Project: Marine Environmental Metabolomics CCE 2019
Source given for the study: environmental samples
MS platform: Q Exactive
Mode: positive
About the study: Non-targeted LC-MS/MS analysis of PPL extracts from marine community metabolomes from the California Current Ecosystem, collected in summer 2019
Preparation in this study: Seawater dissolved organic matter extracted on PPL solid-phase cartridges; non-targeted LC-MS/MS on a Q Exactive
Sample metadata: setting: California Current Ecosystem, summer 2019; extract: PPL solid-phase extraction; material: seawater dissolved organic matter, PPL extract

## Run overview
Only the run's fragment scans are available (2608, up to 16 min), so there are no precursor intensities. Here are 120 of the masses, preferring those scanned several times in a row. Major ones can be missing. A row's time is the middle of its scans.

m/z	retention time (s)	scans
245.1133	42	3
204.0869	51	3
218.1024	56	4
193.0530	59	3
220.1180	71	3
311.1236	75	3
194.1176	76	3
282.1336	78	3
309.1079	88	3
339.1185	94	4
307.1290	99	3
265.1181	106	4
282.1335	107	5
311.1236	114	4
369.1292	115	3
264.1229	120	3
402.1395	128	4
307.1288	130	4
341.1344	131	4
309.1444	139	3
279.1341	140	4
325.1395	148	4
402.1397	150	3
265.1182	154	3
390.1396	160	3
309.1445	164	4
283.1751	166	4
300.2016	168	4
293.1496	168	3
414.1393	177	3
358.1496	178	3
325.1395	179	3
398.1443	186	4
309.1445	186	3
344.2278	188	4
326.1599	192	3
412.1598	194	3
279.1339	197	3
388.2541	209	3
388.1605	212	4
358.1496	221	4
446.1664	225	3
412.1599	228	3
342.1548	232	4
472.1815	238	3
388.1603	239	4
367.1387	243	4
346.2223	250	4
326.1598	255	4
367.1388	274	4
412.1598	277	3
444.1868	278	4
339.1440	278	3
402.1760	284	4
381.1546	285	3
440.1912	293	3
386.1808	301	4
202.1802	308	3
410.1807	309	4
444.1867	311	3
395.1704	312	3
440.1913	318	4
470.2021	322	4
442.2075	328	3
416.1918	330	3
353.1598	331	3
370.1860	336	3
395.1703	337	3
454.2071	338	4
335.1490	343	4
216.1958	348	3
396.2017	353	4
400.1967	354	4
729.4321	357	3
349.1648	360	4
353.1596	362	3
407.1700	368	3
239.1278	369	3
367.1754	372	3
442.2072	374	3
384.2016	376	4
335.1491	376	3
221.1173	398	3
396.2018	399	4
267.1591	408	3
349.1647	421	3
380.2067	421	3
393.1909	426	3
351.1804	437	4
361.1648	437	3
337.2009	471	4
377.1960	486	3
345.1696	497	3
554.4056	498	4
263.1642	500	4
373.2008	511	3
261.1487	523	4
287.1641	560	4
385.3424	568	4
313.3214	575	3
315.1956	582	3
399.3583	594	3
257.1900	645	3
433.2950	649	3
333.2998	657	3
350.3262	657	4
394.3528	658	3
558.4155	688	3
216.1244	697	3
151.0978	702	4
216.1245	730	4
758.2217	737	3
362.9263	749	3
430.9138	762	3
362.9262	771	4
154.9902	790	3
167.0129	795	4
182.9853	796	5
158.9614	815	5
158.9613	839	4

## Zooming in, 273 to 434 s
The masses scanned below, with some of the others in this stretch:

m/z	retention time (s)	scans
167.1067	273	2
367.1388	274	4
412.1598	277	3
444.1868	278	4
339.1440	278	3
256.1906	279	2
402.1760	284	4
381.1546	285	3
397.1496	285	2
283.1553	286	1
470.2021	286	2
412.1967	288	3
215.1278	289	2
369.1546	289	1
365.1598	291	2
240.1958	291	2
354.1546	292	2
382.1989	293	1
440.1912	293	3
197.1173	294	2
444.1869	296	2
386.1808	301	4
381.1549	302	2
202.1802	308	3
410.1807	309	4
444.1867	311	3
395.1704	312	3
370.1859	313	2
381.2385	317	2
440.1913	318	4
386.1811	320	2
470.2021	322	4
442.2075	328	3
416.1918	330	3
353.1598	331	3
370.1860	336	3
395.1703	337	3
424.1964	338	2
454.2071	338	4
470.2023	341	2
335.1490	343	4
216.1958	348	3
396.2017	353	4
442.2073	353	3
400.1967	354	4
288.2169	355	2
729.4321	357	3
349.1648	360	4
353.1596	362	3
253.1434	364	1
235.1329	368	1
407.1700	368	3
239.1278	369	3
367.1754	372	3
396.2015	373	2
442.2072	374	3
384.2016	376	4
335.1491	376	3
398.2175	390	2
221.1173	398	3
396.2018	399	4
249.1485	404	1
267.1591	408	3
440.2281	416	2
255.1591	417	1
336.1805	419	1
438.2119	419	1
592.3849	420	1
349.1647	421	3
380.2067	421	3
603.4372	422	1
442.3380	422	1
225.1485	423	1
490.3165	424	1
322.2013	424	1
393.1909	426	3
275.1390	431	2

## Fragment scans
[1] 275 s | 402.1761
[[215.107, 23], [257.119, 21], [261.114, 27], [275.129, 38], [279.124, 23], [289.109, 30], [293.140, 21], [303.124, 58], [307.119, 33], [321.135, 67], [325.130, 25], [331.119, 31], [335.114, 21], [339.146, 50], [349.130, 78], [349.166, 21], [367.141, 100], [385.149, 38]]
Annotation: Composition C18H28NO9+; not identified further.
Fragment ions:
215.107 C14H15O2+
257.119 C16H17O3+
261.114 C15H17O4+
275.129 C16H19O4+
279.124 C15H19O5+ loss of C3H9NO4
289.109 C16H17O5+
293.140 C16H21O5+ loss of C2H7NO4
303.124 C17H19O5+
307.119 C16H19O6+
321.135 C17H21O6+
325.130 C16H21O7+ loss of C2H7NO2
331.119 C18H19O6+
335.114 C17H19O7+
339.146 C17H23O7+ loss of CH5NO2
349.130 C18H21O7+ loss of 2 H2O + NH3
367.141 C18H23O8+ loss of H2O + NH3

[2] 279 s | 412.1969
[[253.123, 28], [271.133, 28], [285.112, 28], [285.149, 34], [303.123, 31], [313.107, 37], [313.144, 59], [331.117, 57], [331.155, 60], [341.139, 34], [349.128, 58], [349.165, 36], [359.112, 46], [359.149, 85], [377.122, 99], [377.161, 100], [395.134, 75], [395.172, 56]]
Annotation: Likely formula C20H26O8 ([M+NH4]+, ion C20H30NO8+).
Fragment ions:
253.123 C17H17O2+
271.133 C17H19O3+
285.112 C17H17O4+
285.149 C18H21O3+
313.144 C19H21O4+
331.155 C19H23O5+
341.139 C20H21O5+
349.165 C19H25O6+ loss of CH5NO2
359.149 C20H23O6+ loss of 2 H2O + NH3
377.161 C20H25O7+ loss of H2O + NH3
395.172 C20H27O8+ loss of NH3

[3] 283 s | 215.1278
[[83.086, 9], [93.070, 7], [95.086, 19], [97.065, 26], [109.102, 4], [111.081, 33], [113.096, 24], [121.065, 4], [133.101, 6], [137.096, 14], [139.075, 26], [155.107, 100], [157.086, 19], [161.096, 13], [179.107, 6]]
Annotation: [M+H]+ of C11H18O4; best candidate, uncertain: 8,10-dioxoundecanoic acid, CC(=O)CC(=O)CCCCCCC(=O)O. Class: Keto acids and derivatives.
Structure candidates for C11H18O4 [M+H]+, most likely first:
8,10-dioxoundecanoic acid, CC(=O)CC(=O)CCCCCCC(=O)O 0.60
6,8-dioxononyl acetate, CC(=O)CC(=O)CCCCCOC(C)=O 0.03
other 0.37
Fragment ions:
83.086 C6H11+ loss of C5H8O4
93.070 C7H9+ loss of C4H10O4
95.086 C7H11+ loss of C4H8O4
97.065 C6H9O+ loss of C5H10O3
109.102 C8H13+ loss of C3H6O4
111.081 C7H11O+ loss of C4H8O3
113.096 C7H13O+ loss of C4H6O3
137.096 C9H13O+ loss of C2H6O3
139.075 C8H11O2+ loss of C3H8O2
155.107 C9H15O2+ loss of C2H4O2
179.107 C11H15O2+ loss of 2 H2O

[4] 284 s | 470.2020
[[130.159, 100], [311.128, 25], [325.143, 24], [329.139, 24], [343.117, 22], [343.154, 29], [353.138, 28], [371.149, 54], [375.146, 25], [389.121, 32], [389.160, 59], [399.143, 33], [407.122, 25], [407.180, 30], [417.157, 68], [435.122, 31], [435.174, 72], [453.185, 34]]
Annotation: Composition C22H32NO10+; not identified further.

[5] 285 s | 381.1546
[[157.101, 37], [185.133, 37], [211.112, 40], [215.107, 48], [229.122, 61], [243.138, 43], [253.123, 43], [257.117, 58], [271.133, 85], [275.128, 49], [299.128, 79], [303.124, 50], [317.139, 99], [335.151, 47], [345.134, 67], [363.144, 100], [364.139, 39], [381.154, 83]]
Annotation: Likely formula C19H24O8 ([M+H]+, ion C19H25O8+).
Fragment ions:
185.133 C14H17+ loss of C5H8O8
211.112 C15H15O+ loss of C4H10O7
215.107 C14H15O2+ loss of C5H10O6
229.122 C15H17O2+ loss of C4H8O6
243.138 C16H19O2+ loss of C3H6O6
253.123 C17H17O2+
271.133 C17H19O3+ loss of C2H6O5
275.128 C16H19O4+ loss of C3H6O4
299.128 C18H19O4+
303.124 C17H19O5+ loss of C2H6O3
317.139 C18H21O5+ loss of CH2O2 + H2O
335.151 C18H23O6+ loss of CH2O2
345.134 C19H21O6+ loss of 2 H2O
363.144 C19H23O7+ loss of H2O
381.154 C19H25O8+ (precursor)

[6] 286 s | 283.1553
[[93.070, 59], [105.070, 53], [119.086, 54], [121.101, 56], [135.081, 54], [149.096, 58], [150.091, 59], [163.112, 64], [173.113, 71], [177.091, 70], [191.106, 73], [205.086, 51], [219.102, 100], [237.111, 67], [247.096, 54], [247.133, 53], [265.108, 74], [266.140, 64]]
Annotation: Tentative composition C15H23O5+.
Fragment ions:
93.070 C7H9+ loss of C8H14O5
105.070 C8H9+ loss of C7H14O5
119.086 C9H11+ loss of C6H12O5
135.081 C9H11O+ loss of C6H12O4
149.096 C10H13O+ loss of C5H10O4
163.112 C11H15O+ loss of C4H8O4
177.091 C11H13O2+ loss of C4H10O3
191.106 C12H15O2+ loss of C3H8O3
205.086 C12H13O3+
219.102 C13H15O3+

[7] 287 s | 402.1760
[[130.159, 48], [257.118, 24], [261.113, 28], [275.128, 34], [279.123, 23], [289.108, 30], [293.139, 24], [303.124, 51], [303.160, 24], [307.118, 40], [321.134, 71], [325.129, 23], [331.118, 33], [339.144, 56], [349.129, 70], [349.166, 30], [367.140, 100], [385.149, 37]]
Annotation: Composition C18H28NO9+; not identified further.
Fragment ions:
257.118 C16H17O3+
261.113 C15H17O4+
275.128 C16H19O4+
279.123 C15H19O5+ loss of C3H9NO4
289.108 C16H17O5+
293.139 C16H21O5+ loss of C2H7NO4
303.124 C17H19O5+
307.118 C16H19O6+
321.134 C17H21O6+
325.129 C16H21O7+ loss of C2H7NO2
331.118 C18H19O6+
339.144 C17H23O7+ loss of CH5NO2
349.129 C18H21O7+ loss of 2 H2O + NH3
367.140 C18H23O8+ loss of H2O + NH3

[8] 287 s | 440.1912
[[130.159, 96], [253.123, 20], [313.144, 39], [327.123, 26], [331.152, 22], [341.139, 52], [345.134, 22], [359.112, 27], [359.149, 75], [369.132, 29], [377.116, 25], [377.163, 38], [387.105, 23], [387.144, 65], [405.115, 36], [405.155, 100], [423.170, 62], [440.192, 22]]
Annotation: Composition C21H30NO9+; not identified further.
Fragment ions:
327.123 C19H19O5+
341.139 C20H21O5+
345.134 C19H21O6+
359.149 C20H23O6+
387.144 C21H23O7+ loss of 2 H2O + NH3
405.155 C21H25O8+ loss of H2O + NH3
440.192 C21H30NO9+ (precursor)

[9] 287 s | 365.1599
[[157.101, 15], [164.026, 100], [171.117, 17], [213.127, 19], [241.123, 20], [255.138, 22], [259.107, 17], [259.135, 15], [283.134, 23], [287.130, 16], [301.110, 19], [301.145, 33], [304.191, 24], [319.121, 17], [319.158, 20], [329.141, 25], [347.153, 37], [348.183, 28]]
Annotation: Likely formula C19H24O7 ([M+H]+, ion C19H25O7+).
Fragment ions:
171.117 C13H15+ loss of C6H10O7
241.123 C16H17O2+ loss of C3H8O5
255.138 C17H19O2+ loss of C2H6O5
283.134 C18H19O3+
287.130 C17H19O4+ loss of C2H6O3
301.145 C18H21O4+ loss of CH2O2 + H2O
329.141 C19H21O5+ loss of 2 H2O

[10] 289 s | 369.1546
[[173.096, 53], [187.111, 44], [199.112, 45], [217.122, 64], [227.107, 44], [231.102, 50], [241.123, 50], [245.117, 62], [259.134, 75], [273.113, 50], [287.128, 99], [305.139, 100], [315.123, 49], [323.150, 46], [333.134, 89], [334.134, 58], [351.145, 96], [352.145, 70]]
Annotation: Composition C18H25O8+; not identified further.
Fragment ions:
173.096 C12H13O+ loss of C6H12O7
187.111 C13H15O+ loss of C5H10O7
199.112 C14H15O+ loss of C4H10O7
217.122 C14H17O2+ loss of C4H8O6
227.107 C15H15O2+
231.102 C14H15O3+ loss of C4H10O5
241.123 C16H17O2+
259.134 C16H19O3+ loss of C2H6O5
273.113 C16H17O4+
287.128 C17H19O4+
305.139 C17H21O5+ loss of CH2O2 + H2O
315.123 C18H19O5+ loss of 3 H2O
323.150 C17H23O6+ loss of CH2O2
333.134 C18H21O6+ loss of 2 H2O
351.145 C18H23O7+ loss of H2O

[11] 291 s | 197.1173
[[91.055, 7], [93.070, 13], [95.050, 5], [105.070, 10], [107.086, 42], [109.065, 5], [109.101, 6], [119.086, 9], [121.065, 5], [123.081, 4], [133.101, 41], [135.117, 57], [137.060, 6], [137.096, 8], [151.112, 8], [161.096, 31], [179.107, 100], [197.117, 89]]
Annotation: Comes out with scan 3, and together they fit one molecule, C11H18O4, as [M+H]+ there and [M+H-H2O]+ here. Going by this scan only: [M+H]+, C11H16O3, CC1(C)CC(O)CC2(C)OC(=O)C=C12, Loliolide [level 2]. Class: Benzofurans.
Fragment ions:
91.055 C7H7+ loss of C4H10O3
93.070 C7H9+ loss of C4H8O3
95.050 C6H7O+ loss of C5H10O2
105.070 C8H9+ loss of C3H8O3
107.086 C8H11+ loss of C3H6O3
109.065 C7H9O+ loss of C4H8O2
109.101 C8H13+ loss of C3H4O3
119.086 C9H11+ loss of C2H6O3
121.065 C8H9O+ loss of C3H8O2
123.081 C8H11O+ loss of C3H6O2
135.117 C10H15+ loss of CH2O3
137.060 C8H9O2+ loss of C3H8O
137.096 C9H13O+ loss of C2H4O2
151.112 C10H15O+ loss of CH2O2
179.107 C11H15O2+ loss of H2O
197.117 C11H17O3+ (precursor)

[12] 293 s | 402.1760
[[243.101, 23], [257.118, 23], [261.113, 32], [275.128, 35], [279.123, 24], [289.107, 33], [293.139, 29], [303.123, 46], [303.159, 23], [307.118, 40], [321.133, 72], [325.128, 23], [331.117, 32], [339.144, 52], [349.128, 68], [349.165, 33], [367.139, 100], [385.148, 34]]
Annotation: Likely formula C18H24O9 ([M+NH4]+, ion C18H28NO9+).

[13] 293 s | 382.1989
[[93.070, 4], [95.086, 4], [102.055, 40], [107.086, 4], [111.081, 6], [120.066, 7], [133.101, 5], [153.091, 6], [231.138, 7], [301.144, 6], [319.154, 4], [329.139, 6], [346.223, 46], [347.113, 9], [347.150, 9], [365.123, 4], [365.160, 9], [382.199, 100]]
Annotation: Probably not a sample metabolite as such: calcium adduct ion, CaC15H33N3O4Na+.

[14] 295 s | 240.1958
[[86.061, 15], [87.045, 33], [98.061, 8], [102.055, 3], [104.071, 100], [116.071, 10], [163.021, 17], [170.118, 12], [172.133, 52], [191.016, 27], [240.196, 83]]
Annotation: Likely formula C14H25NO2 ([M+H]+, ion C14H26NO2+).
Structure candidates for C14H25NO2 [M+H]+, most likely first:
CC(C)=CCN(CC=C(C)C)CCCC(=O)O (in silico) 0.11
other 0.89
Fragment ions:
86.061 C4H8NO+ loss of C10H18O
87.045 C4H7O2+ loss of C10H19N
98.061 C5H8NO+ loss of C9H18O
104.071 C4H10NO2+ loss of C10H16
116.071 C5H10NO2+ loss of C9H16
170.118 C9H16NO2+ loss of C5H10
172.133 C9H18NO2+ loss of C5H8
240.196 C14H26NO2+ (precursor)

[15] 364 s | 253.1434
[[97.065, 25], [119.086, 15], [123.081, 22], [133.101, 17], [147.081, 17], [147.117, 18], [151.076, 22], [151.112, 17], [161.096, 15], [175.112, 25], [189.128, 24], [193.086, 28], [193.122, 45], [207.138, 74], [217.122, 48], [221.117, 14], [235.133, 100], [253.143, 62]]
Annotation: Losses from the precursor: H2O to 235.133, 2 H2O to 217.122, CH2O2 to 207.138, C2H4O2 to 193.122. By mass alone: 147.117 C11H15+, 147.081 C10H11O+, 123.081 C8H11O+, 119.086 C9H11+, 97.065 C6H9O+. No formula scored well. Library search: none.

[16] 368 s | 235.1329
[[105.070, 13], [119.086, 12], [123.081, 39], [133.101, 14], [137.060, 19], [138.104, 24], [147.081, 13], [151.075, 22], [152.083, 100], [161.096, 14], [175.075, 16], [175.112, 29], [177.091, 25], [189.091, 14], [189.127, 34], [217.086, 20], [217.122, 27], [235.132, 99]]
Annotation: Likely formula C14H18O3 ([M+H]+, ion C14H19O3+).
Fragment ions:
105.070 C8H9+ loss of C6H10O3
119.086 C9H11+ loss of C5H8O3
123.081 C8H11O+ loss of C6H8O2
137.060 C8H9O2+ loss of C6H10O
147.081 C10H11O+ loss of C4H8O2
151.075 C9H11O2+ loss of C5H8O
152.083 C9H12O2+•
175.075 C11H11O2+ loss of C3H8O
175.112 C12H15O+ loss of C2H4O2
177.091 C11H13O2+ loss of C3H6O
189.091 C12H13O2+ loss of C2H6O
189.127 C13H17O+ loss of CH2O2
235.132 C14H19O3+ (precursor)

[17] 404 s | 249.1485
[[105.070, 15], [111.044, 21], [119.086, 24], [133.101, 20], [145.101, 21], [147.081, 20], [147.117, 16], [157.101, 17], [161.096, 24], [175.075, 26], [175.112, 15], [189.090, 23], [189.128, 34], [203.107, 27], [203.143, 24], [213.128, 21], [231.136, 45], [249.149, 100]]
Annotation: Likely formula C15H20O3 ([M+H]+, ion C15H21O3+).
Fragment ions:
105.070 C8H9+ loss of C7H12O3
111.044 C6H7O2+ loss of C9H14O
119.086 C9H11+ loss of C6H10O3
147.081 C10H11O+ loss of C5H10O2
147.117 C11H15+ loss of C4H6O3
175.075 C11H11O2+ loss of C4H10O
175.112 C12H15O+ loss of C3H6O2
189.128 C13H17O+ loss of C2H4O2
203.107 C13H15O2+ loss of C2H6O
203.143 C14H19O+ loss of CH2O2
213.128 C15H17O+ loss of 2 H2O
249.149 C15H21O3+ (precursor)

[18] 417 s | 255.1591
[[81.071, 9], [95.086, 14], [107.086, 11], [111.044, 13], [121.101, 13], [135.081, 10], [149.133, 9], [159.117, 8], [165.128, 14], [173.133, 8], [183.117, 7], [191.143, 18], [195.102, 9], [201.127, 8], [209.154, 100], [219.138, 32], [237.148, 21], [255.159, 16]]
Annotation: Likely formula C14H22O4 ([M+H]+, ion C14H23O4+).
Fragment ions:
81.071 C6H9+ loss of C8H14O4
95.086 C7H11+ loss of C7H12O4
107.086 C8H11+ loss of C6H12O4
111.044 C6H7O2+ loss of C8H16O2
135.081 C9H11O+ loss of C5H12O3
149.133 C11H17+ loss of C3H6O4
159.117 C12H15+
165.128 C11H17O+ loss of C3H6O3
173.133 C13H17+
183.117 C14H15+
191.143 C13H19O+ loss of CH2O2 + H2O
195.102 C11H15O3+ loss of C3H8O
201.127 C14H17O+ loss of 3 H2O
209.154 C13H21O2+ loss of CH2O2
219.138 C14H19O2+ loss of 2 H2O
237.148 C14H21O3+ loss of H2O
255.159 C14H23O4+ (precursor)

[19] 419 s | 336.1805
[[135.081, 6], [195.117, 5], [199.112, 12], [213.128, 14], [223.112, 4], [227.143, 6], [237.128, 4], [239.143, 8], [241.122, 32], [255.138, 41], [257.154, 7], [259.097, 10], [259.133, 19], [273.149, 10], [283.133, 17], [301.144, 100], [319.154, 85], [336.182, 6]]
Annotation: Likely formula C18H22O5 ([M+NH4]+, ion C18H26NO5+).
Fragment ions:
135.081 C9H11O+
195.117 C15H15+
199.112 C14H15O+ loss of C4H11NO4
213.128 C15H17O+ loss of C3H9NO4
227.143 C16H19O+ loss of C2H7NO4
237.128 C17H17O+
239.143 C17H19O+
241.122 C16H17O2+
255.138 C17H19O2+
257.154 C17H21O2+ loss of CH5NO3
259.097 C15H15O4+
259.133 C16H19O3+ loss of C2H7NO2
283.133 C18H19O3+ loss of 2 H2O + NH3
301.144 C18H21O4+ loss of H2O + NH3
336.182 C18H26NO5+ (precursor)

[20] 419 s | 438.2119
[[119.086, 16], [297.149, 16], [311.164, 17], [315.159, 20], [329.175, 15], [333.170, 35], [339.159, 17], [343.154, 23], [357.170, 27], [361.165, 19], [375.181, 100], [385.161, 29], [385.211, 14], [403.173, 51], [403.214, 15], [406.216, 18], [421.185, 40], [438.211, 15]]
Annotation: Likely formula C22H28O8 ([M+NH4]+, ion C22H32NO8+).
Fragment ions:
119.086 C9H11+
297.149 C19H21O3+
311.164 C20H23O3+
315.159 C19H23O4+ loss of C3H9NO4
329.175 C20H25O4+ loss of C2H7NO4
333.170 C19H25O5+ loss of C3H7NO3
343.154 C20H23O5+
375.181 C21H27O6+ loss of CH5NO2
385.211 C19H31NO7+•
438.211 C22H32NO8+ (precursor)

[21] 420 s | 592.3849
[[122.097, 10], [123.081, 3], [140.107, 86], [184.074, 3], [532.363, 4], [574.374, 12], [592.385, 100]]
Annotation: Composition C33H54NO8+; not identified further.
Fragment ions:
122.097 C8H12N+
140.107 C8H14NO+
574.374 C33H52NO7+ loss of H2O
592.385 C33H54NO8+ (precursor)

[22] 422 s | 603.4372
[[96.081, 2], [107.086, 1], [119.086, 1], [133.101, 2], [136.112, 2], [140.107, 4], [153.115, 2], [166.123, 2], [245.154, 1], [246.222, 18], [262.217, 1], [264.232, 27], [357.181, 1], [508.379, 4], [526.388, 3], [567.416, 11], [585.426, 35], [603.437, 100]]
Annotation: Composition C35H59N2O6+; not identified further.
Fragment ions:
96.081 C6H10N+
136.112 C9H14N+
140.107 C8H14NO+
166.123 C10H16NO+
246.222 C17H28N+
264.232 C17H30NO+
508.379 C30H52O6+•
603.437 C35H59N2O6+ (precursor)

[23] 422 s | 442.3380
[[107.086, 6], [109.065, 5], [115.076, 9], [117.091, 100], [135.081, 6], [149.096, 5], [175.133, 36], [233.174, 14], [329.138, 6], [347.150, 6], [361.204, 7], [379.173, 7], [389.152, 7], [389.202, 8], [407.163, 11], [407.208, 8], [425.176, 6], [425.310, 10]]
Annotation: Likely PPG (7), CC(O)COC(C)COC(C)COC(C)COC(C)COC(C)COC(C)CO or a close isomer (C21H44O8, [M+NH4]+). Class: Organooxygen compounds. This scan alone may not settle the call.
Structure candidates for C21H44O8 [M+NH4]+, most likely first:
PPG (7), CC(O)COC(C)COC(C)COC(C)COC(C)COC(C)COC(C)CO 0.15
other 0.85
Fragment ions:
107.086 C8H11+
109.065 C7H9O+
115.076 C6H11O2+
117.091 C6H13O2+
135.081 C9H11O+
149.096 C10H13O+
175.133 C9H19O3+

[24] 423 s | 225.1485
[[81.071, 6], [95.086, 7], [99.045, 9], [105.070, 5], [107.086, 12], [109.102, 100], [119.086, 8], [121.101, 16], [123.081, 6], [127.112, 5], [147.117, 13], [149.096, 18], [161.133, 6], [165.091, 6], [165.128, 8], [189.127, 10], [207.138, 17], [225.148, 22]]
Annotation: Level 3: related to the [M+H]+ ion of 7-methylidene-10-oxo-4-propan-2-ylundec-5-enoic acid, C=C(C=CC(CCC(=O)O)C(C)C)CCC(C)=O, with -C2H4 (-28.0313 Da). That gives C13H20O3 ([M+H]+). The formula is firmer than the structure.
Fragment ions:
81.071 C6H9+ loss of C7H12O3
95.086 C7H11+ loss of C6H10O3
99.045 C5H7O2+ loss of C8H14O
105.070 C8H9+ loss of C5H12O3
107.086 C8H11+ loss of C5H10O3
109.102 C8H13+ loss of C5H8O3
119.086 C9H11+ loss of C4H10O3
123.081 C8H11O+ loss of C5H10O2
127.112 C8H15O+ loss of C5H6O2
147.117 C11H15+ loss of C2H6O3
149.096 C10H13O+ loss of C3H8O2
161.133 C12H17+ loss of CH2O2 + H2O
165.091 C10H13O2+ loss of C3H8O
165.128 C11H17O+ loss of C2H4O2
189.127 C13H17O+ loss of 2 H2O
207.138 C13H19O2+ loss of H2O
225.148 C13H21O3+ (precursor)

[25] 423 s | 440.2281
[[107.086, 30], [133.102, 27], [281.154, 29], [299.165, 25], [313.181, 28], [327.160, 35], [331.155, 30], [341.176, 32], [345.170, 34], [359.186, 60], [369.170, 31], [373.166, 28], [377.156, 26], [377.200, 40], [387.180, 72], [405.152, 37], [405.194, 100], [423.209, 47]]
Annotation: Likely formula C22H30O8 ([M+NH4]+, ion C22H34NO8+).
Fragment ions:
107.086 C8H11+
281.154 C19H21O2+
299.165 C19H23O3+
313.181 C20H25O3+
327.160 C20H23O4+
331.155 C19H23O5+
341.176 C21H25O4+
345.170 C20H25O5+
359.186 C21H27O5+
369.170 C22H25O5+
373.166 C21H25O6+

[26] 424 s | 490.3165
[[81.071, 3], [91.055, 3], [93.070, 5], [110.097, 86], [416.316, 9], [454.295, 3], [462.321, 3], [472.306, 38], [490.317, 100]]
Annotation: Composition C28H44NO6+; not identified further.
Structure candidates for C28H43NO6 [M+H]+, most likely first:
Borrelidin, CC1CC(C)CC(C)C(O)C(C#N)=CC=CCC(C2CCCC2C(=O)O)OC(=O)CC(O)C(C)C1 0.14
other 0.86
Fragment ions:
93.070 C7H9+
110.097 C7H12N+
490.317 C28H44NO6+ (precursor)

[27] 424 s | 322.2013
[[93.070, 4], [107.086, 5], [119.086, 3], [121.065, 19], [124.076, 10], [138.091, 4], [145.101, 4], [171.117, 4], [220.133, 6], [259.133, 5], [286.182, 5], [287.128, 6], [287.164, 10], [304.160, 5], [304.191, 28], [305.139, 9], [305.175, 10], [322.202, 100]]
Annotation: Composition C18H28NO4+; not identified further.
Fragment ions:
93.070 C7H9+
107.086 C8H11+
119.086 C9H11+
121.065 C8H9O+
124.076 C7H10NO+ loss of C11H18O3
138.091 C8H12NO+ loss of C10H16O3
171.117 C13H15+ loss of C5H13NO4
259.133 C16H19O3+
286.182 C18H24NO2+ loss of 2 H2O
287.164 C18H23O3+ loss of H2O + NH3
304.191 C18H26NO3+ loss of H2O
305.175 C18H25O4+ loss of NH3
322.202 C18H28NO4+ (precursor)

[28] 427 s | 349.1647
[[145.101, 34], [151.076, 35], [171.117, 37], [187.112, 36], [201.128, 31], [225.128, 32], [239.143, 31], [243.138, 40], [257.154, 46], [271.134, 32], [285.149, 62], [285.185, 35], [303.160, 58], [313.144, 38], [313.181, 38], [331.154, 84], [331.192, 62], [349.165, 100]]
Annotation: Likely formula C19H24O6 ([M+H]+, ion C19H25O6+).
Fragment ions:
151.076 C9H11O2+ loss of C10H14O4
171.117 C13H15+ loss of C6H10O6
187.112 C13H15O+ loss of C6H10O5
201.128 C14H17O+ loss of C5H8O5
225.128 C16H17O+ loss of C3H8O5
239.143 C17H19O+ loss of C2H6O5
243.138 C16H19O2+ loss of C3H6O4
257.154 C17H21O2+ loss of C2H4O4
271.134 C17H19O3+ loss of C2H6O3
285.149 C18H21O3+ loss of CH2O2 + H2O
303.160 C18H23O4+ loss of CH2O2
313.144 C19H21O4+ loss of 2 H2O
331.154 C19H23O5+ loss of H2O
349.165 C19H25O6+ (precursor)

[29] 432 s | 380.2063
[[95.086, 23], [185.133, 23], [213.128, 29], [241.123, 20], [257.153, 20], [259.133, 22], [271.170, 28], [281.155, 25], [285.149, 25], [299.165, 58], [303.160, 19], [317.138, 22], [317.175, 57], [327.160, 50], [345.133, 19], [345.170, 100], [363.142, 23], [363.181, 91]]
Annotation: Likely formula C20H26O6 ([M+NH4]+, ion C20H30NO6+).
Fragment ions:
95.086 C7H11+
185.133 C14H17+ loss of C6H13NO6
213.128 C15H17O+ loss of C5H13NO5
259.133 C16H19O3+ loss of C4H11NO3
271.170 C18H23O2+ loss of C2H7NO4
281.155 C19H21O2+
285.149 C18H21O3+
299.165 C19H23O3+
303.160 C18H23O4+ loss of C2H7NO2
317.175 C19H25O4+ loss of CH5NO2
327.160 C20H23O4+ loss of 2 H2O + NH3
363.181 C20H27O6+ loss of NH3

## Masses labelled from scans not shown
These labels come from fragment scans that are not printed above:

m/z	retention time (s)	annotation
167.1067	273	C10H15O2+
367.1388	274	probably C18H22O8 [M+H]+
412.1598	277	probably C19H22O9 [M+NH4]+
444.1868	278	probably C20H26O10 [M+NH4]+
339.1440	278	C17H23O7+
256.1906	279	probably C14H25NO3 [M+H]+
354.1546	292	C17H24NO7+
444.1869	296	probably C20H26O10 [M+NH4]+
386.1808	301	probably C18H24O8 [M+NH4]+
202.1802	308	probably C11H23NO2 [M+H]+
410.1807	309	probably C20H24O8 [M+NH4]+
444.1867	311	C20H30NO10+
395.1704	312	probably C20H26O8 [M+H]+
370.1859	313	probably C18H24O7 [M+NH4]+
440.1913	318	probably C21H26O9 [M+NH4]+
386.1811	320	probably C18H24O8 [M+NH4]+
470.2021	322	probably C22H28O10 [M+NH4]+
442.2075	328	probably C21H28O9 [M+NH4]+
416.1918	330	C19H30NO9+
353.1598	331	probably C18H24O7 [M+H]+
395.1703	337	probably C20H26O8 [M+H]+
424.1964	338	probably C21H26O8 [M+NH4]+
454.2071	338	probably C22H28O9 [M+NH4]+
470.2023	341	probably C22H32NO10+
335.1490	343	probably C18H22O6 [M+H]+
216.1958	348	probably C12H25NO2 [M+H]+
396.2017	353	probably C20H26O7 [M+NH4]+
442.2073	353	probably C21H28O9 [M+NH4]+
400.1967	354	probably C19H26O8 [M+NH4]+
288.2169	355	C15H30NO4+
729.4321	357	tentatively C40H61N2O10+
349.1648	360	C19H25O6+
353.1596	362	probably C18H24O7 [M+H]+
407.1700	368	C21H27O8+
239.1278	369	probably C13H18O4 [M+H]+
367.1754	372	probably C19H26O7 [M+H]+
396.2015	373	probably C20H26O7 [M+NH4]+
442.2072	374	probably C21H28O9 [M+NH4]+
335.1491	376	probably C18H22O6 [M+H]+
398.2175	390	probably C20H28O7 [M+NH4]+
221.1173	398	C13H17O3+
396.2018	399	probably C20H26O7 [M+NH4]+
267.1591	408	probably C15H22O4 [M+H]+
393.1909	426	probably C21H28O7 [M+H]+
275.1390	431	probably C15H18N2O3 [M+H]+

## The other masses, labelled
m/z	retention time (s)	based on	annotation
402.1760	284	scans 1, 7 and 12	probably C18H24O9 [M+NH4]+
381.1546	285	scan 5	probably C19H24O8 [M+H]+
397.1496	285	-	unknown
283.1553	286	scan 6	tentatively C15H23O5+
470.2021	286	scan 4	probably C22H32NO10+
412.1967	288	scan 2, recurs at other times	probably C20H26O8 [M+NH4]+ (perhaps background, or a peak's tail)
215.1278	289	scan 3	tentatively 8,10-dioxoundecanoic acid, C11H18O4 [M+H]+
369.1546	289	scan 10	C18H25O8+
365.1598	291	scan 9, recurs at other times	probably C19H24O7 [M+H]+ (perhaps background, or a peak's tail)
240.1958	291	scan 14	probably C14H25NO2 [M+H]+
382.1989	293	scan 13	probably a calcium adduct ion
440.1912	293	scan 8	C21H30NO9+
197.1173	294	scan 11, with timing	putatively Loliolide, C11H16O3 [M+H]+, though it may just be [M+H-H2O]+ of the molecule that gives 215.1278 (tentatively 8,10-dioxoundecanoic acid)
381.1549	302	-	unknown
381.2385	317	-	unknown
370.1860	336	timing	probably [M+NH4]+ of the molecule that gives 353.1598 (C18H24O7)
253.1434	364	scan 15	unknown
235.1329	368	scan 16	probably C14H18O3 [M+H]+
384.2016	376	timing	probably [M+NH4]+ of the molecule that gives 367.1754 (C19H26O7)
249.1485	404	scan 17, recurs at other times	probably C15H20O3 [M+H]+ (perhaps background, or a peak's tail)
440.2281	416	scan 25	probably C22H30O8 [M+NH4]+
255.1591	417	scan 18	probably C14H22O4 [M+H]+
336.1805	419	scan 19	probably C18H22O5 [M+NH4]+
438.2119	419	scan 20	probably C22H28O8 [M+NH4]+
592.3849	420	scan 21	C33H54NO8+
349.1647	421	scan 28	probably C19H24O6 [M+H]+
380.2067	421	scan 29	probably C20H26O6 [M+NH4]+
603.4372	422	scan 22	C35H59N2O6+
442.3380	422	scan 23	likely PPG (7) or an isomer, C21H44O8 [M+NH4]+, usually a lab contaminant
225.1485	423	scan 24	probably C13H20O3 [M+H]+
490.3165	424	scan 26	C28H44NO6+
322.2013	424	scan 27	C18H28NO4+

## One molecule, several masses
- At 331 s, 2 masses probably come from one molecule, C18H24O7: 353.1598 [M+H]+ and 370.1860 [M+NH4]+.
- At 372 s, 2 masses probably come from one molecule, C19H26O7: 367.1754 [M+H]+ and 384.2016 [M+NH4]+.